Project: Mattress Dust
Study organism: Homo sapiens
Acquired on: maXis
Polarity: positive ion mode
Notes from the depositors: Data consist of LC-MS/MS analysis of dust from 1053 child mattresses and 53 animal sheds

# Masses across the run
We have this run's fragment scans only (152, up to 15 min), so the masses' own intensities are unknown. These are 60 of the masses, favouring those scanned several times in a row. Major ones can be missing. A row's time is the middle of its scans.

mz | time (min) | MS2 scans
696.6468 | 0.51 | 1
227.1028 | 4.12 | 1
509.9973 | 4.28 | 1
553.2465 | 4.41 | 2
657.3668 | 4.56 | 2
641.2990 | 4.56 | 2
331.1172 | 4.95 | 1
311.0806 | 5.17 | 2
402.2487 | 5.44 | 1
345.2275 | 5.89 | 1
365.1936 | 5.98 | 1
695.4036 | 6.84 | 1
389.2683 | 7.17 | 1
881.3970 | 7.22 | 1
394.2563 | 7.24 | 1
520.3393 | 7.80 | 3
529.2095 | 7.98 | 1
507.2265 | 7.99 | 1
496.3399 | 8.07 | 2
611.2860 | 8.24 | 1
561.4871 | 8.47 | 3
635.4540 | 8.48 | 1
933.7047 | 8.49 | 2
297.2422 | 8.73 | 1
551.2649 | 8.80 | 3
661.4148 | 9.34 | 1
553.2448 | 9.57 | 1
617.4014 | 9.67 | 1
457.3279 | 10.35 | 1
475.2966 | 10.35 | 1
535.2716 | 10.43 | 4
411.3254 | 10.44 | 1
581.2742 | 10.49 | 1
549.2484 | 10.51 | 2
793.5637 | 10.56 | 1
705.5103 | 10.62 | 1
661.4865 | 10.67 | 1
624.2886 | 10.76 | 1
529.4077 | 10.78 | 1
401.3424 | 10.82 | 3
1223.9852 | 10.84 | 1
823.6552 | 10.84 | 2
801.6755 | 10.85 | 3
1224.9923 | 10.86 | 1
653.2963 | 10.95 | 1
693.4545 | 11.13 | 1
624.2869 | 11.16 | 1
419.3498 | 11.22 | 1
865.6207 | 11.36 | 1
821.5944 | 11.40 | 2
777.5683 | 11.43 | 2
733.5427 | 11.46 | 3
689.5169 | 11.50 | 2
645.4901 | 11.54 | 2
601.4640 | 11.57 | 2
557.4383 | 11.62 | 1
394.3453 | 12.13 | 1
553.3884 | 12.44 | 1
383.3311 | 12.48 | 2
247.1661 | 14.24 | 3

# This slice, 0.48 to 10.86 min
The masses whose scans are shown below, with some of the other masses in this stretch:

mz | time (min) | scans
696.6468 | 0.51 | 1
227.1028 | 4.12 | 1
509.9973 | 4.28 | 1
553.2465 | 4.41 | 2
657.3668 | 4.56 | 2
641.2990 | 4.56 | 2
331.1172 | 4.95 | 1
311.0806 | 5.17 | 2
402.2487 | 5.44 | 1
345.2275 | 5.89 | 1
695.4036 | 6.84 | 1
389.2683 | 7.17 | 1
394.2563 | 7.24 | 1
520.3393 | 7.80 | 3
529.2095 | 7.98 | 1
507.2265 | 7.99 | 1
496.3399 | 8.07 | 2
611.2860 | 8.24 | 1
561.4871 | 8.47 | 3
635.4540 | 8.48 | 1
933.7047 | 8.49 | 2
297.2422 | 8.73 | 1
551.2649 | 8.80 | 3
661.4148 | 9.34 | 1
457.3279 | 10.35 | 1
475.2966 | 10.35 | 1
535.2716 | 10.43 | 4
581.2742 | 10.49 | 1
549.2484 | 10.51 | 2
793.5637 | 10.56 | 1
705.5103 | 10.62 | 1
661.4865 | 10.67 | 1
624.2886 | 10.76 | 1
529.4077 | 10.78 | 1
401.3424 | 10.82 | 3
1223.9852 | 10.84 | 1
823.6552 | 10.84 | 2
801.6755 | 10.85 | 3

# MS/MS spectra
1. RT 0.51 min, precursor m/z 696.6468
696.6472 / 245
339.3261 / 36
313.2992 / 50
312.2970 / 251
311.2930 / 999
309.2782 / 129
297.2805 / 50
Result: Best ion formula, uncertain: C43H86NO5+.
Peak formulas, by exact mass: 297.2805 = C19H37O2+; 309.2782 = C20H37O2+; 311.2930 = C20H39O2+; 696.6472 = C43H86NO5+ precursor
Candidates for C43H86NO5 [M]+, with the chance of each: 2-hydroxyethyl-methyl-bis(2-octadecanoyloxyethyl)azanium, CCCCCCCCCCCCCCCCCC(=O)OCC[N+](C)(CCO)CCOC(=O)CCCCCCCCCCCCCCCCC: 30%; none of these: 70%

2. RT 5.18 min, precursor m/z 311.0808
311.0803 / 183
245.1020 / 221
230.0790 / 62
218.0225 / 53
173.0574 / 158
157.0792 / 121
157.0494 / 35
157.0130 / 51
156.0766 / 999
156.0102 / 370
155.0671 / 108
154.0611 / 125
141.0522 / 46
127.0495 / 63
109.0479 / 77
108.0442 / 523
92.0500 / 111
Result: [M+H]+ of C12H14N4O4S, probably Sulfadimethoxine, COc1cc(NS(=O)(=O)c2ccc(N)cc2)nc(OC)n1.
Peak formulas, by exact mass: 92.0500 = C6H6N+; 108.0442 = C6H6NO+; 127.0495 = C5H7N2O2+ loss of C7H8N2O2S; 154.0611 = C6H8N3O2+ loss of C6H7NO2S; 156.0102 = C6H6NO2S+ loss of C6H9N3O2; 156.0766 = C6H10N3O2+ loss of C6H5NO2S; 218.0225 = C6H8N3O4S+ loss of C6H7N; 245.1020 = C12H13N4O2+ loss of H2O2S; 311.0803 = C12H15N4O4S+ precursor
Candidates for C12H14N4O4S [M+H]+, with the chance of each: Sulfadimethoxine, COc1cc(NS(=O)(=O)c2ccc(N)cc2)nc(OC)n1: 79%; sulphamoprine, COc1cc(OC)nc(NS(=O)(=O)c2ccc(N)cc2)n1: 9%; Sulfadoxine, COc1ncnc(NS(=O)(=O)c2ccc(N)cc2)c1OC: 5%; none of these: 7%

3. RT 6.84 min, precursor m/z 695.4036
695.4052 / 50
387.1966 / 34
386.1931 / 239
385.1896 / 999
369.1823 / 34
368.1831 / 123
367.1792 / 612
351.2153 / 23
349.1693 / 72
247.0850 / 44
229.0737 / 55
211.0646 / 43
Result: Not annotated.

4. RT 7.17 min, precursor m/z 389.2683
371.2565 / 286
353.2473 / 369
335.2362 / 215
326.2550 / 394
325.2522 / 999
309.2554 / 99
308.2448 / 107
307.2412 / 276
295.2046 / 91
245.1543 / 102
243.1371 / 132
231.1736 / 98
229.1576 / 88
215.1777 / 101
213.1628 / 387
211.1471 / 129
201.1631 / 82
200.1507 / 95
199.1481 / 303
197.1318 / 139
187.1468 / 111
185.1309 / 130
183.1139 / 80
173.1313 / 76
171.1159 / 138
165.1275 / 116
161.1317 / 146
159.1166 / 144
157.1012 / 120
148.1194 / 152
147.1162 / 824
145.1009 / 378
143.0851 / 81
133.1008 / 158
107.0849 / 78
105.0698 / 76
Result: [M+H]+ of C24H36O4; best candidate, uncertain: 3,12-Diketocholanic acid, CC(CCC(=O)O)C1CCC2C3CCC4CC(=O)CCC4(C)C3CC(=O)C12C.
Peak formulas, by exact mass: 105.0698 = C8H9+; 107.0849 = C8H11+; 133.1008 = C10H13+; 143.0851 = C11H11+; 145.1009 = C11H13+; 147.1162 = C11H15+; 157.1012 = C12H13+; 159.1166 = C12H15+; 161.1317 = C12H17+; 165.1275 = C11H17O+; 171.1159 = C13H15+; 173.1313 = C13H17+; 185.1309 = C14H17+; 187.1468 = C14H19+; 197.1318 = C15H17+ loss of C9H20O4; 199.1481 = C15H19+ loss of C9H18O4; 201.1631 = C15H21+ loss of C9H16O4; 211.1471 = C16H19+ loss of C8H18O4; 213.1628 = C16H21+ loss of C8H16O4; 215.1777 = C16H23+ loss of C8H14O4; 229.1576 = C16H21O+ loss of C8H16O3; 231.1736 = C16H23O+ loss of C8H14O3; 243.1371 = C16H19O2+ loss of C8H18O2; 245.1543 = C16H21O2+ loss of C8H16O2; 295.2046 = C21H27O+; 307.2412 = C23H31+; 309.2554 = C23H33+ loss of CH4O4; 325.2522 = C23H33O+ loss of CH2O2 + H2O; 335.2362 = C24H31O+ loss of 3 H2O; 353.2473 = C24H33O2+ loss of 2 H2O; 371.2565 = C24H35O3+ loss of H2O
Candidates for C24H36O4 [M+H]+, with the chance of each: 3,12-Diketocholanic acid, CC(CCC(=O)O)C1CCC2C3CCC4CC(=O)CCC4(C)C3CC(=O)C12C: 69%; 7,12-Dioxo-5beta-cholan-24-oic acid, CC(CCC(=O)O)C1CCC2C3C(=O)CC4CCCCC4(C)C3CC(=O)C12C: 3%; none of these: 28%

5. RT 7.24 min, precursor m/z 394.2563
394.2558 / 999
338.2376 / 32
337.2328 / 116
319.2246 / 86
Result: Best ion formula, uncertain: C20H37NNaO5+.
Peak formulas, by exact mass: 319.2246 = C18H32NaO3+ loss of C2H5NO2; 337.2328 = C18H34NaO4+ loss of C2H3NO; 394.2558 = C20H37NNaO5+ precursor

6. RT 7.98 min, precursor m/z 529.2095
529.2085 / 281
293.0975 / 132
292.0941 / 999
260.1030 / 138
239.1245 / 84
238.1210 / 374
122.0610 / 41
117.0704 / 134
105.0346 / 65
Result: Putatively Asperphenamate (C32H30N2O4, [M+Na]+): O=C(NC(COC(=O)C(Cc1ccccc1)NC(=O)c1ccccc1)Cc1ccccc1)c1ccccc1.
Peak formulas, by exact mass: 105.0346 = C7H5O+ benzoyl; 117.0704 = C9H9+; 122.0610 = C7H8NO+; 260.1030 = C16H15NNaO+; 529.2085 = C32H30N2NaO4+ precursor

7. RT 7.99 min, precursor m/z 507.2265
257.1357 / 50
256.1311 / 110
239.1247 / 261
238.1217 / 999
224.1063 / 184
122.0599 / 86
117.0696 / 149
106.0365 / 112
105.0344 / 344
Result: Appears at about the same time as scan 6, and the two masses fit one molecule, C32H30N2O4, as [M+Na]+ there and [M+H]+ here. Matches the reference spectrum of Asperphenamate. Formula C32H30N2O4, ion [M+H]+, structure O=C(NC(COC(=O)C(Cc1ccccc1)NC(=O)c1ccccc1)Cc1ccccc1)c1ccccc1.
Peak formulas, by exact mass: 105.0344 = C7H5O+ benzoyl; 117.0696 = C9H9+; 122.0599 = C7H8NO+; 224.1063 = C15H14NO+; 238.1217 = C16H16NO+; 256.1311 = C16H18NO2+

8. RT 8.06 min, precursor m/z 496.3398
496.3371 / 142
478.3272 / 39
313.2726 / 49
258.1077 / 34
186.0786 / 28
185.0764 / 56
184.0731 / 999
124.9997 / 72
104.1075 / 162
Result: LPC 16:0, C24H50NO7P, [M+H]+; lysophosphatidylcholine by its class-specific fragments.
Peak formulas, by exact mass: 104.1075 = C5H14NO+; 124.9997 = C2H6O4P+; 184.0731 = C5H15NO4P+; 313.2726 = C19H37O3+ loss of C5H14NO4P; 496.3371 = C24H51NO7P+ precursor

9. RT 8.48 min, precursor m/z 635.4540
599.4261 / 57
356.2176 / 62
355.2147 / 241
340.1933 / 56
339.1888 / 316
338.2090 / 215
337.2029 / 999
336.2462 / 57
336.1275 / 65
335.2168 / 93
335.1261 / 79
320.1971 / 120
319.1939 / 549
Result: Best ion formula, uncertain: C33H64NO10+. The selected precursor is its M+1 isotope peak.

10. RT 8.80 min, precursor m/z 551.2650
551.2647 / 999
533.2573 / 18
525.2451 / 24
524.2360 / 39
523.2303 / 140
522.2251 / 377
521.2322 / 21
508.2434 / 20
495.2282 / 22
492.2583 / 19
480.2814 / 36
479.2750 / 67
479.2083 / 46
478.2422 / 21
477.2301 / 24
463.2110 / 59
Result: C33H35N4O4+; most likely C33H34N4O4 as [M+H]+. No structure assigned.
Peak formulas, by exact mass: 463.2110 = C29H27N4O2+ loss of C4H8O2; 477.2301 = C30H29N4O2+ loss of C3H6O2; 478.2422 = C32H32NO3+ loss of CH3N3O; 479.2083 = C29H27N4O3+ loss of C4H8O; 479.2750 = C31H35N4O+ loss of C2O3; 495.2282 = C31H31N2O4+ loss of C2H4N2; 525.2451 = C31H33N4O4+ loss of C2H2; 533.2573 = C33H33N4O3+ loss of H2O; 551.2647 = C33H35N4O4+ precursor
Candidates for C33H34N4O4 [M+H]+, with the chance of each: CCCC1=C(C)c2cc3nc(cc4[nH]c(cc5[nH]c6c(c1n2)C(=O)OC(=O)c6c5C)C(CC)C4C)C(C(C)=O)=C3C: 20%; CCC1=C(C)C2=NC1=CC1=NC3=C(C(=O)OC(=O)C3=C1C)C1=NC(=CC3=NC(=C2)C(CC)=C3C)C(C)C1CCCO (in silico): 5%; none of these: 75%

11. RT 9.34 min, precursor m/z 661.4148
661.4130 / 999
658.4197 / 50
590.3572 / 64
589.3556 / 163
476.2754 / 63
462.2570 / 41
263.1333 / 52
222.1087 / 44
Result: C33H58N4NaO8+; most likely C33H58N4O8 as [M+Na]+. No structure assigned.
Candidates for C33H58N4O8 [M+Na]+, with the chance of each: CC(C)CC1NC(=O)C(C(C)C)NC(=O)CC(C)COC(=O)C(CC(C)C)N(C)C(=O)C(C(C)C)NC(=O)C(C(C)C)OC1=O: 14%; Sporidesmolide-I, CC(C)CC1N=C(O)C(C(C)C)N=C(O)C(C(C)C)OC(=O)C(CC(C)C)N(C)C(=O)C(C(C)C)N=C(O)C(C(C)C)OC1=O: 5%; none of these: 81%

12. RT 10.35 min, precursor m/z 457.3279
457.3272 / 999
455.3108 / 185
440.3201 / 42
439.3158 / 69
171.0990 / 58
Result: Best ion formula, uncertain: C29H45O4+. This spectrum alone may not be enough to confirm it.

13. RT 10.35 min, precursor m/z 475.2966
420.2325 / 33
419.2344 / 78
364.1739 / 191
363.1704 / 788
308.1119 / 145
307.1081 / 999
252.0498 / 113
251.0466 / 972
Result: [M+H]+ of C28H43O4P; best candidate, uncertain: bis(2,4-ditert-butylphenyl) hydrogen phosphate, CC(C)(C)c1ccc(OP(=O)(O)Oc2ccc(C(C)(C)C)cc2C(C)(C)C)c(C(C)(C)C)c1.
Peak formulas, by exact mass: 307.1081 = C16H20O4P+ loss of C12H24; 363.1704 = C20H28O4P+ loss of C8H16; 419.2344 = C24H36O4P+ loss of C4H8
Candidates for C28H43O4P [M+H]+, with the chance of each: bis(2,4-ditert-butylphenyl) hydrogen phosphate, CC(C)(C)c1ccc(OP(=O)(O)Oc2ccc(C(C)(C)C)cc2C(C)(C)C)c(C(C)(C)C)c1: 58%; none of these: 42%

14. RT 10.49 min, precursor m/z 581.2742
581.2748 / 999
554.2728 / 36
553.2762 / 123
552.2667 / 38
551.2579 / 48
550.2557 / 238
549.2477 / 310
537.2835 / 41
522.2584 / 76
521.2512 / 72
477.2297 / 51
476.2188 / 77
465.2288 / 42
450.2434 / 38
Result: C34H37N4O5+; most likely C34H36N4O5 as [M+H]+. No structure assigned. A better scan would help confirm this.
Peak formulas, by exact mass: 465.2288 = C29H29N4O2+ loss of C5H8O3; 477.2297 = C30H29N4O2+ loss of C4H8O3; 521.2512 = C32H33N4O3+ loss of C2H4O2; 537.2835 = C33H37N4O3+ loss of CO2; 549.2477 = C33H33N4O4+ loss of CH4O; 553.2762 = C33H37N4O4+ loss of CO; 581.2748 = C34H37N4O5+ precursor

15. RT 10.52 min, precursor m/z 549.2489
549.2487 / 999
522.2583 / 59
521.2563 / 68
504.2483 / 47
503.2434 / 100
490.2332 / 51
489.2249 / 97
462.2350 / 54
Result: Best ion formula, uncertain: C33H33N4O4+.
Peak formulas, by exact mass: 489.2249 = C31H29N4O2+ loss of C2H4O2; 503.2434 = C32H31N4O2+ loss of CH2O2; 521.2563 = C32H33N4O3+ loss of CO; 549.2487 = C33H33N4O4+ precursor
Candidates for C33H32N4O4 [M+H]+, with the chance of each: C=CC1=C(C)c2cc3[nH]c(cc4nc(cc5[nH]c(cc1n2)c(C)c5C=C)C(C)=C4CCC(=O)O)c(CC(=O)O)c3C: 21%; C=Cc1c(C)c2cc3[nH]c(cc4nc(cc5nc(cc1[nH]2)C(C)=C5CC(=O)O)C(CCC(=O)O)=C4C)c(C)c3C=C: 15%; C=Cc1c(C)c2cc3nc(c4c5[nH]c(cc6nc(cc1[nH]2)C(C)=C6CC)c(C)c5C(=O)OC4=O)C(CCC=O)C3C (in silico): 3%; none of these: 61%

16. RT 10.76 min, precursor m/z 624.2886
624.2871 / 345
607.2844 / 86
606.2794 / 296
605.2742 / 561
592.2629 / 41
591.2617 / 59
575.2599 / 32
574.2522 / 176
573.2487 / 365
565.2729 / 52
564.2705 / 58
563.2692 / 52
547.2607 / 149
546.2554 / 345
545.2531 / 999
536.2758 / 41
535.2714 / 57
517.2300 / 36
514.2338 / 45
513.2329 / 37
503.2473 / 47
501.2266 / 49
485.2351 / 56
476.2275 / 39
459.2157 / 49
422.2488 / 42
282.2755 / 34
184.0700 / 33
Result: Mass differences fit H2O to 606.2794. Ranked ion formulas (unconfirmed): C27H46NO15+, score 0.52. If C27H46NO15+: assigned product ions: 606.2794 C27H44NO14+, 592.2629 C26H42NO14+, 564.2705 C25H42NO13+, 563.2692 C26H43O13+, 545.2531 C26H41O12+, 536.2758 C24H42NO12+, 535.2714 C25H43O12+, 514.2338 C24H36NO11+, 503.2473 C24H39O11+, 501.2266 C24H37O11+, 485.2351 C24H37O10+.

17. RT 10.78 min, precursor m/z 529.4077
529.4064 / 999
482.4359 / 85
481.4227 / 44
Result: Best ion formula, uncertain: C28H58NaO7+. Another ion of the same compound would help confirm this.

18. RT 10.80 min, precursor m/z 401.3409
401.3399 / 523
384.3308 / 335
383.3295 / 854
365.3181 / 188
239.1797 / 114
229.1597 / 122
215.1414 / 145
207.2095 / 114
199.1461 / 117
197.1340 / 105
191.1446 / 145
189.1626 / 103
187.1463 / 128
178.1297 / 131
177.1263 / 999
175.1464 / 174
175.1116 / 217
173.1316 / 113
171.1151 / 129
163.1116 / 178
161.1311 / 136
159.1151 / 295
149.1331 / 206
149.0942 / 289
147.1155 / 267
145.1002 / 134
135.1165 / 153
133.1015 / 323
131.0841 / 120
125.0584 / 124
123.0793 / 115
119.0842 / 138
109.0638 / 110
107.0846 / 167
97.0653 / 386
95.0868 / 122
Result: The ion is C27H45O2+.
Peak formulas, by exact mass: 95.0868 = C7H11+; 97.0653 = C6H9O+; 107.0846 = C8H11+; 109.0638 = C7H9O+; 119.0842 = C9H11+; 123.0793 = C8H11O+; 125.0584 = C7H9O2+; 131.0841 = C10H11+; 133.1015 = C10H13+; 135.1165 = C10H15+; 145.1002 = C11H13+; 147.1155 = C11H15+; 149.0942 = C10H13O+; 149.1331 = C11H17+; 159.1151 = C12H15+; 161.1311 = C12H17+; 163.1116 = C11H15O+; 171.1151 = C13H15+; 173.1316 = C13H17+; 175.1116 = C12H15O+; 175.1464 = C13H19+; 177.1263 = C12H17O+; 187.1463 = C14H19+; 189.1626 = C14H21+; 191.1446 = C13H19O+; 197.1340 = C15H17+; 199.1461 = C15H19+; 207.2095 = C15H27+ loss of C12H18O2; 215.1414 = C15H19O+ loss of C12H26O; 229.1597 = C16H21O+ loss of C11H24O; 365.3181 = C27H41+ loss of 2 H2O; 383.3295 = C27H43O+ loss of H2O; 401.3399 = C27H45O2+ precursor

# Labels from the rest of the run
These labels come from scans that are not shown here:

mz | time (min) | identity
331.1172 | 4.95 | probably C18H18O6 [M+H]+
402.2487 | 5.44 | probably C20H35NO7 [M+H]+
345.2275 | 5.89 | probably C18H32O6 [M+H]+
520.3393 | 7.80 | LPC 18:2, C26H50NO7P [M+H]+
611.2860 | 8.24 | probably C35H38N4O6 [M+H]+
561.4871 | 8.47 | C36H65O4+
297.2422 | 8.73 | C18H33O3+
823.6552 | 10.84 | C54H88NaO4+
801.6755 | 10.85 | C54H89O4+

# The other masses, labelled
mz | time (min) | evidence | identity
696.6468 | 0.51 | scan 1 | tentatively C43H86NO5+
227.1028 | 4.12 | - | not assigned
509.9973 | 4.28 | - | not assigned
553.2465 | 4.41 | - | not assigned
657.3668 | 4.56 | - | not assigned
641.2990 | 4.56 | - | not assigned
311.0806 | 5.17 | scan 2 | likely Sulfadimethoxine, C12H14N4O4S [M+H]+, often an added standard
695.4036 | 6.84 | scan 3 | not assigned
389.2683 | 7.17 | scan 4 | tentatively 3,12-Diketocholanic acid, C24H36O4 [M+H]+
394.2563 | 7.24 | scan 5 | tentatively C20H37NNaO5+
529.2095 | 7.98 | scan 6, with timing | probably [M+Na]+ of the molecule that gives 507.2265 (putatively Asperphenamate)
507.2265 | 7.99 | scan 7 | putatively Asperphenamate, C32H30N2O4 [M+H]+
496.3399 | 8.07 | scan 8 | LPC 16:0, C24H50NO7P [M+H]+
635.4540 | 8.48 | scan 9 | perhaps an isotope peak of C33H64NO10+
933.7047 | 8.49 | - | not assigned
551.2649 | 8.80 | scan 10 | probably C33H34N4O4 [M+H]+
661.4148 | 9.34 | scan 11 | probably C33H58N4O8 [M+Na]+
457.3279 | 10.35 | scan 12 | tentatively C29H45O4+
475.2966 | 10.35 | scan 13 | tentatively bis(2,4-ditert-butylphenyl) hydrogen phosphate, C28H43O4P [M+H]+, usually a lab contaminant
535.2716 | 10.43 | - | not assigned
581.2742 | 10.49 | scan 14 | probably C34H36N4O5 [M+H]+
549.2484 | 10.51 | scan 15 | tentatively C33H33N4O4+
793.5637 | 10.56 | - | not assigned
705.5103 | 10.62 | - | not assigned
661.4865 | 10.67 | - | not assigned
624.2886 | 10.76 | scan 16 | not assigned
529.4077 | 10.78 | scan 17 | tentatively C28H58NaO7+
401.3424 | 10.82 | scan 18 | C27H45O2+
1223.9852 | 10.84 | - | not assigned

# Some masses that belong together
- At 7.99 min, 2 masses probably come from one molecule, putatively Asperphenamate (C32H30N2O4): 507.2265 [M+H]+ and 529.2095 [M+Na]+.